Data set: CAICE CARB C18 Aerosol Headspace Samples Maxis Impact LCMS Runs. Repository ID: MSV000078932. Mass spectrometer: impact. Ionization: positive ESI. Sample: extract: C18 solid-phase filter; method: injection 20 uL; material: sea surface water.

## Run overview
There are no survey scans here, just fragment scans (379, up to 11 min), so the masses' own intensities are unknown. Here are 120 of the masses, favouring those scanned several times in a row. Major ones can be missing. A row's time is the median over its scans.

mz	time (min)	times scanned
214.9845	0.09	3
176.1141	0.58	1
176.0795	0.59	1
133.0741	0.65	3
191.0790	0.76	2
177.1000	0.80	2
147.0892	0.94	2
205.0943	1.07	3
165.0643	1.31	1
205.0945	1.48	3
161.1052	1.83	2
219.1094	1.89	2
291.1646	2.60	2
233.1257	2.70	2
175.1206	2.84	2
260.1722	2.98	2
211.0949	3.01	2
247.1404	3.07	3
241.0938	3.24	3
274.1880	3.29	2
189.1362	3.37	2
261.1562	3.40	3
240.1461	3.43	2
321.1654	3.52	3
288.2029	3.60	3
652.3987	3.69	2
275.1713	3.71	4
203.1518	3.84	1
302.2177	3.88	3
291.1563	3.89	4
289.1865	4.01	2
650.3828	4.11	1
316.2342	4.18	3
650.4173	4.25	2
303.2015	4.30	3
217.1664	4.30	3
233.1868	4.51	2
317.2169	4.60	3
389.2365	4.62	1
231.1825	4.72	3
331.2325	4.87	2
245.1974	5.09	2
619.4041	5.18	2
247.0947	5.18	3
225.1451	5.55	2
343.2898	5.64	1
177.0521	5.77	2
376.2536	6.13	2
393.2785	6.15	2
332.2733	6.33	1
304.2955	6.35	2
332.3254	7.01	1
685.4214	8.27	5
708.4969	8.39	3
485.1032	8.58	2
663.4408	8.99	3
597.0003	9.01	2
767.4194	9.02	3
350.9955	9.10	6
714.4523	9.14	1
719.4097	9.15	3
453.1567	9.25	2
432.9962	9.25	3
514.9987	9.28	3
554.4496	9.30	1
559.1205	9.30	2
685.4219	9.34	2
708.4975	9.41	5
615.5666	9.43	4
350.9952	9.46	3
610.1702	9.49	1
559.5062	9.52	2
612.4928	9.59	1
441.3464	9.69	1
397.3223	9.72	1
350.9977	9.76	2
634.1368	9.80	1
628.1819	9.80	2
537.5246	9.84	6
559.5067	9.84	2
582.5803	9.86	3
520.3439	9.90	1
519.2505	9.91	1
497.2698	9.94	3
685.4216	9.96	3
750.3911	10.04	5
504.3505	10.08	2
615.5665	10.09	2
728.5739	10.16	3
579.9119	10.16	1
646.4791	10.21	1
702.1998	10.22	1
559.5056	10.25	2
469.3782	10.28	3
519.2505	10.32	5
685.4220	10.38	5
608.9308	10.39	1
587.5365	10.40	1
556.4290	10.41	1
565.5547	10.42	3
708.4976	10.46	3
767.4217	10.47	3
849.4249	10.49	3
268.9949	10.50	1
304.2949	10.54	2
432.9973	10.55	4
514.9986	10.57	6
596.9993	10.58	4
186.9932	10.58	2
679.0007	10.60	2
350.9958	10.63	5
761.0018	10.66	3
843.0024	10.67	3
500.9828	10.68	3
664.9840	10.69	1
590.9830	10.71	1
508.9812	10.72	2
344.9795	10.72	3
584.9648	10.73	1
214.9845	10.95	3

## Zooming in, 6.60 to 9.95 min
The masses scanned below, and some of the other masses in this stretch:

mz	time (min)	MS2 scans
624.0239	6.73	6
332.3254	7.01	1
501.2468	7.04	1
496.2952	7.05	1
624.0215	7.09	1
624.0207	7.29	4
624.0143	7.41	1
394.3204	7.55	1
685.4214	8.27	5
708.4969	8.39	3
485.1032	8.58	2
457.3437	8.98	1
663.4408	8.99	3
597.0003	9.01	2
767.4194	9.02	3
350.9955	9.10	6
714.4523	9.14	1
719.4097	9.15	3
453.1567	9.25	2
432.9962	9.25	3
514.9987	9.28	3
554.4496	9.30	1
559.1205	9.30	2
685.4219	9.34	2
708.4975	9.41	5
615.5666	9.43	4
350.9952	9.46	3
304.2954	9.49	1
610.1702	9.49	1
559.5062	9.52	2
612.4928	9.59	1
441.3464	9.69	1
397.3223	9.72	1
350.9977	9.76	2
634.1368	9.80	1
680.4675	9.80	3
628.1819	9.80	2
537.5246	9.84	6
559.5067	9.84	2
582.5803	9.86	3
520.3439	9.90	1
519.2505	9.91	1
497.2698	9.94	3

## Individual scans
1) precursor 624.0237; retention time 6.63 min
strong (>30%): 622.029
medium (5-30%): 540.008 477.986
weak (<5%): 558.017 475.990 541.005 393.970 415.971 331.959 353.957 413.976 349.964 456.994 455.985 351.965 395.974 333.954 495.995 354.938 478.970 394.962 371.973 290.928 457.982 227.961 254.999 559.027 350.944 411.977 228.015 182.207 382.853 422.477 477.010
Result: Reads as inorganic or metal-containing ion. A better scan would help confirm this. (p = 0.53)

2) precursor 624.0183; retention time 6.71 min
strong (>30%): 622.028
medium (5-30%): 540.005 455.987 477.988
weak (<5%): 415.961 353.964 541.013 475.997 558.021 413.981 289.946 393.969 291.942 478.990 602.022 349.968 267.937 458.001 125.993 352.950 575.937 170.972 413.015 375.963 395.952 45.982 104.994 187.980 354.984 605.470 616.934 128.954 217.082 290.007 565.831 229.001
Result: Reads as inorganic or metal-containing ion. A better scan would help confirm this. (p = 0.76)

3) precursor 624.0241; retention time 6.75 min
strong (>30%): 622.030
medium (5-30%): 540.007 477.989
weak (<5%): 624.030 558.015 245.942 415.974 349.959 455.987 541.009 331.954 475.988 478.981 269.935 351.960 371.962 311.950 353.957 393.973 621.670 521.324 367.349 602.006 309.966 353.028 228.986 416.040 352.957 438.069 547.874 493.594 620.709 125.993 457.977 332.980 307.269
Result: Reads as inorganic or metal-containing ion. A better scan would help confirm this. (p = 0.71)

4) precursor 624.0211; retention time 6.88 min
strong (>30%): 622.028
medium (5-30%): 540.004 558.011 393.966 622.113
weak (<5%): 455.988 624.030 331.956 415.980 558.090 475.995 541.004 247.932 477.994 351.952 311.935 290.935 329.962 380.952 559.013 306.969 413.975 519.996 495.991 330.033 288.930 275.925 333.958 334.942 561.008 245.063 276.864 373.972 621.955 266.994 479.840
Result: Reads as inorganic or metal-containing ion. A better scan would help confirm this. (p = 0.70)

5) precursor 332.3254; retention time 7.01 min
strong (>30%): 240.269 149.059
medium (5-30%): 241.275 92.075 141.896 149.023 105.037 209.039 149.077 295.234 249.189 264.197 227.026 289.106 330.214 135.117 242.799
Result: Ion formula probably C23H42N+. A better scan would help confirm this.

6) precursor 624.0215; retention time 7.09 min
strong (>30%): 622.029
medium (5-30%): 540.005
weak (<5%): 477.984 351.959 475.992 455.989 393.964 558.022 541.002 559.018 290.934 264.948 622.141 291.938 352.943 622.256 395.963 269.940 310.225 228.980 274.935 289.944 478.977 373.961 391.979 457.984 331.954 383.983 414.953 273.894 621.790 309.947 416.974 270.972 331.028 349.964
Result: Reads as inorganic or metal-containing ion. A better scan would help confirm this. (p = 0.69)

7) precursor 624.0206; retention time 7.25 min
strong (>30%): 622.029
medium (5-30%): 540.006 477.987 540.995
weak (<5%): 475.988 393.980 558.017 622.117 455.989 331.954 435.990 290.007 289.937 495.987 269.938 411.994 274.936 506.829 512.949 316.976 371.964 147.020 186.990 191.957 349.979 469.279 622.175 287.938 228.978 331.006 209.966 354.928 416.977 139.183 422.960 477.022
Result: Reads as inorganic or metal-containing ion. (p = 0.80)

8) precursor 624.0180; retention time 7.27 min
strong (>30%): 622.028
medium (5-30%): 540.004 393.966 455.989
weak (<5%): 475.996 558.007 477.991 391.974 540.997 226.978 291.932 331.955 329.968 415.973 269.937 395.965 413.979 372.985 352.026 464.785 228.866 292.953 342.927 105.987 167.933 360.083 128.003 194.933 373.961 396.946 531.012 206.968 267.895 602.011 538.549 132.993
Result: Reads as inorganic or metal-containing ion. A better scan would help confirm this. (p = 0.78)

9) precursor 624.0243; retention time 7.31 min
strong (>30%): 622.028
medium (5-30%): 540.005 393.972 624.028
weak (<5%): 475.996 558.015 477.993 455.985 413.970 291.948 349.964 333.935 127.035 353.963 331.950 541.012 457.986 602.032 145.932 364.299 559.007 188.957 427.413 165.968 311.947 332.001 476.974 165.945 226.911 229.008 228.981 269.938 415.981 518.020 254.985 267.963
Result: Reads as inorganic or metal-containing ion. A better scan would help confirm this. (p = 0.77)

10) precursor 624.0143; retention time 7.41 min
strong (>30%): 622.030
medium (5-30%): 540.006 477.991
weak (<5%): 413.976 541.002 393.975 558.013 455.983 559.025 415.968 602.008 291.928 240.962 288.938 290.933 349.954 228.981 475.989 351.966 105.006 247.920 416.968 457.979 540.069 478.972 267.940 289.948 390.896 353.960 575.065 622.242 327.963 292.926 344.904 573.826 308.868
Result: Reads as inorganic or metal-containing ion. A better scan would help confirm this. (p = 0.75)

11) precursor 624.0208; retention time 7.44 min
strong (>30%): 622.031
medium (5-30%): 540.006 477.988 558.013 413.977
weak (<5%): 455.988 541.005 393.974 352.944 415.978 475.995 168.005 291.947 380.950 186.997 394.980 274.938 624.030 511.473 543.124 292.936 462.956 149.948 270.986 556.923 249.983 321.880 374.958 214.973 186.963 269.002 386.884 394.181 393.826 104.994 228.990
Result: Reads as inorganic or metal-containing ion. A better scan would help confirm this. (p = 0.78)

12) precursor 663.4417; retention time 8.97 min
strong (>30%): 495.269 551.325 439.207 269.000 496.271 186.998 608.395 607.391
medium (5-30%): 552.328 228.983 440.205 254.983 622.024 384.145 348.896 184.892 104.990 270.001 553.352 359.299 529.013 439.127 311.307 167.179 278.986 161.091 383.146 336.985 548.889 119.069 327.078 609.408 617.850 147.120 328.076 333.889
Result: Losses from the precursor: 3 H2O to 609.408. By mass alone: 167.179 C12H23+, 161.091 C6H13N2O3+, 119.069 C5H11O3+.

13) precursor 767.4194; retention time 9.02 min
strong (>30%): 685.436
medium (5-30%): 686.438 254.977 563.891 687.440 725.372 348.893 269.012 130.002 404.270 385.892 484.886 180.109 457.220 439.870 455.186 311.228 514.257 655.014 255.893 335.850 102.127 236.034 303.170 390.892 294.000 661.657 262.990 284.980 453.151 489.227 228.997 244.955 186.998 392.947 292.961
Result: Losses from the precursor: C3H6 to 725.372. By mass alone: 102.127 C6H16N+.

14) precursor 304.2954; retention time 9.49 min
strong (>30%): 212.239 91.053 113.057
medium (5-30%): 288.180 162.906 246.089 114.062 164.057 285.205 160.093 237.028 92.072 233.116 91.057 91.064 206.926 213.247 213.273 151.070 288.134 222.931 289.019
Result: Ion formula probably C21H38N+. A better scan would help confirm this. Some main peaks are unassigned, so the spectrum may be mixed.

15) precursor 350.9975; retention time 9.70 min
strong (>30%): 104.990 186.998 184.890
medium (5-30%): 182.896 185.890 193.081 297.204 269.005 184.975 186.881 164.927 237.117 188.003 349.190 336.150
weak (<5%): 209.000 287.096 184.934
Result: Probably not a sample metabolite as such: salt cluster ion, C8H12O8Na5+. A better scan would help confirm this. (p = 0.88)

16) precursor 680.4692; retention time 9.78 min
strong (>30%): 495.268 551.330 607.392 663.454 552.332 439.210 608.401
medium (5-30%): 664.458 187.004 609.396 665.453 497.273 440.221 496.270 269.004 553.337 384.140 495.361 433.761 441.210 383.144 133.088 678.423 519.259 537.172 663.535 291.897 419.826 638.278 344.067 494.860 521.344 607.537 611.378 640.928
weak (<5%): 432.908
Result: [M+NH4]+ of C42H63O4P; best candidate, uncertain: Tris(2,4-di-tert-butylphenyl)phosphate, CC(C)(C)c1ccc(OP(=O)(Oc2ccc(C(C)(C)C)cc2C(C)(C)C)Oc2ccc(C(C)(C)C)cc2C(C)(C)C)c(C(C)(C)C)c1. (p = 0.69).
Assigned peaks:
663.454 C42H64O4P+ loss of NH3
607.392 C38H56O4P+ loss of C4H11N
551.330 C34H48O4P+ loss of C8H19N
495.361 C29H52O4P+ loss of C13H15N
495.268 C30H40O4P+ loss of C12H27N
384.140 C21H23NO4P+
383.144 C22H24O4P+
Ranked candidates for C42H63O4P [M+NH4]+:
Tris(2,4-di-tert-butylphenyl)phosphate, CC(C)(C)c1ccc(OP(=O)(Oc2ccc(C(C)(C)C)cc2C(C)(C)C)Oc2ccc(C(C)(C)C)cc2C(C)(C)C)c(C(C)(C)C)c1: 0.69
none of these: 0.31

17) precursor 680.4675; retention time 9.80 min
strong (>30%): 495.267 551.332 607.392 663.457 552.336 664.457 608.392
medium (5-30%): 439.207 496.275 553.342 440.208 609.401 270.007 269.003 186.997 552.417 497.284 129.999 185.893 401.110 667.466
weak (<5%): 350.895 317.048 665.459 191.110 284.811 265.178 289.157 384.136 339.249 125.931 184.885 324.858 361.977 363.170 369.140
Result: Ion formula probably C42H67NO4P+. (p = 0.86). Class: Organic phosphoric acids and derivatives.
Assigned peaks:
663.457 C42H64O4P+ loss of NH3
609.401 C38H58O4P+ loss of C4H9N
608.392 C37H55NO4P+ loss of C5H12
607.392 C38H56O4P+ loss of C4H11N
551.332 C34H48O4P+ loss of C8H19N
497.284 C30H42O4P+ loss of C12H25N
495.267 C30H40O4P+ loss of C12H27N
439.207 C26H32O4P+
384.136 C21H23NO4P+

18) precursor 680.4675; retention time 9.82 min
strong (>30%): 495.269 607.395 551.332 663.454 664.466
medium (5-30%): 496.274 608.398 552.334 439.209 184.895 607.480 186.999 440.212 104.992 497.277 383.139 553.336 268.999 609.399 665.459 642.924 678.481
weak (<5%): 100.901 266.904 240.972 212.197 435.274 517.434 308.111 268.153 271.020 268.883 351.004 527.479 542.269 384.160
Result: [M+NH4]+ of C42H63O4P, probably Tris(2,4-di-tert-butylphenyl)phosphate, CC(C)(C)c1ccc(OP(=O)(Oc2ccc(C(C)(C)C)cc2C(C)(C)C)Oc2ccc(C(C)(C)C)cc2C(C)(C)C)c(C(C)(C)C)c1. (p = 0.78). Class: Organic phosphoric acids and derivatives.
Assigned peaks:
663.454 C42H64O4P+ loss of NH3
607.395 C38H56O4P+ loss of C4H11N
551.332 C34H48O4P+ loss of C8H19N
495.269 C30H40O4P+ loss of C12H27N
383.139 C22H24O4P+
Ranked candidates for C42H63O4P [M+NH4]+:
Tris(2,4-di-tert-butylphenyl)phosphate, CC(C)(C)c1ccc(OP(=O)(Oc2ccc(C(C)(C)C)cc2C(C)(C)C)Oc2ccc(C(C)(C)C)cc2C(C)(C)C)c(C(C)(C)C)c1: 0.78
none of these: 0.22

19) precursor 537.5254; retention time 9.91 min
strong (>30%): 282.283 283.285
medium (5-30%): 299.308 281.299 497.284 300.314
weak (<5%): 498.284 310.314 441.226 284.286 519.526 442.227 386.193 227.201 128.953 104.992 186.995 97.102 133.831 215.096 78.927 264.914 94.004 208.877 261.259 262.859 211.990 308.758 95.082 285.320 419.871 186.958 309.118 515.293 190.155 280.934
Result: Ion formula probably C34H69N2O2+. Some main peaks are unassigned, so the spectrum may be mixed.

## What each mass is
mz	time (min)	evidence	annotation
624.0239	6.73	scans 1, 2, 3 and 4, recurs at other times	probably an inorganic or metal-containing ion (perhaps background, or a peak's tail)
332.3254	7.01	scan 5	tentatively C23H42N+
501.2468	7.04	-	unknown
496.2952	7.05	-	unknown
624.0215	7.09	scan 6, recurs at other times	probably an inorganic or metal-containing ion (perhaps background, or a peak's tail)
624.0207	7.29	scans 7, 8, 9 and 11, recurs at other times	probably an inorganic or metal-containing ion (perhaps background, or a peak's tail)
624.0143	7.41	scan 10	probably an inorganic or metal-containing ion
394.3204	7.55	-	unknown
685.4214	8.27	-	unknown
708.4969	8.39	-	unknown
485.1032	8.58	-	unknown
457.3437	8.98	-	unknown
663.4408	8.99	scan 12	unknown
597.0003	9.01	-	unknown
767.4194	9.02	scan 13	unknown
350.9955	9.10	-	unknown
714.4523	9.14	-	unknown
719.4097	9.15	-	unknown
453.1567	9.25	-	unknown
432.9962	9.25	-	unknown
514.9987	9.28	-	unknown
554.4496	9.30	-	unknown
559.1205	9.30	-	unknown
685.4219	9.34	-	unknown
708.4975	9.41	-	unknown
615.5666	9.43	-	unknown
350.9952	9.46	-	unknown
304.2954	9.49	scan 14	tentatively C21H38N+ (the spectrum may be mixed)
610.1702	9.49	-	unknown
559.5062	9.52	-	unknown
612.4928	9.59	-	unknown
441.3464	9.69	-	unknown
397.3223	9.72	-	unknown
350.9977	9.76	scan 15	probably a salt cluster ion
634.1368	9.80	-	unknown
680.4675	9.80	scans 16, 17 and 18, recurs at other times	likely Tris(2,4-di-tert-butylphenyl)phosphate, C42H63O4P [M+NH4]+, usually a lab contaminant (perhaps background, or a peak's tail)
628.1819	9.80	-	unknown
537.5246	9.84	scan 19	tentatively C34H69N2O2+ (the spectrum may be mixed)
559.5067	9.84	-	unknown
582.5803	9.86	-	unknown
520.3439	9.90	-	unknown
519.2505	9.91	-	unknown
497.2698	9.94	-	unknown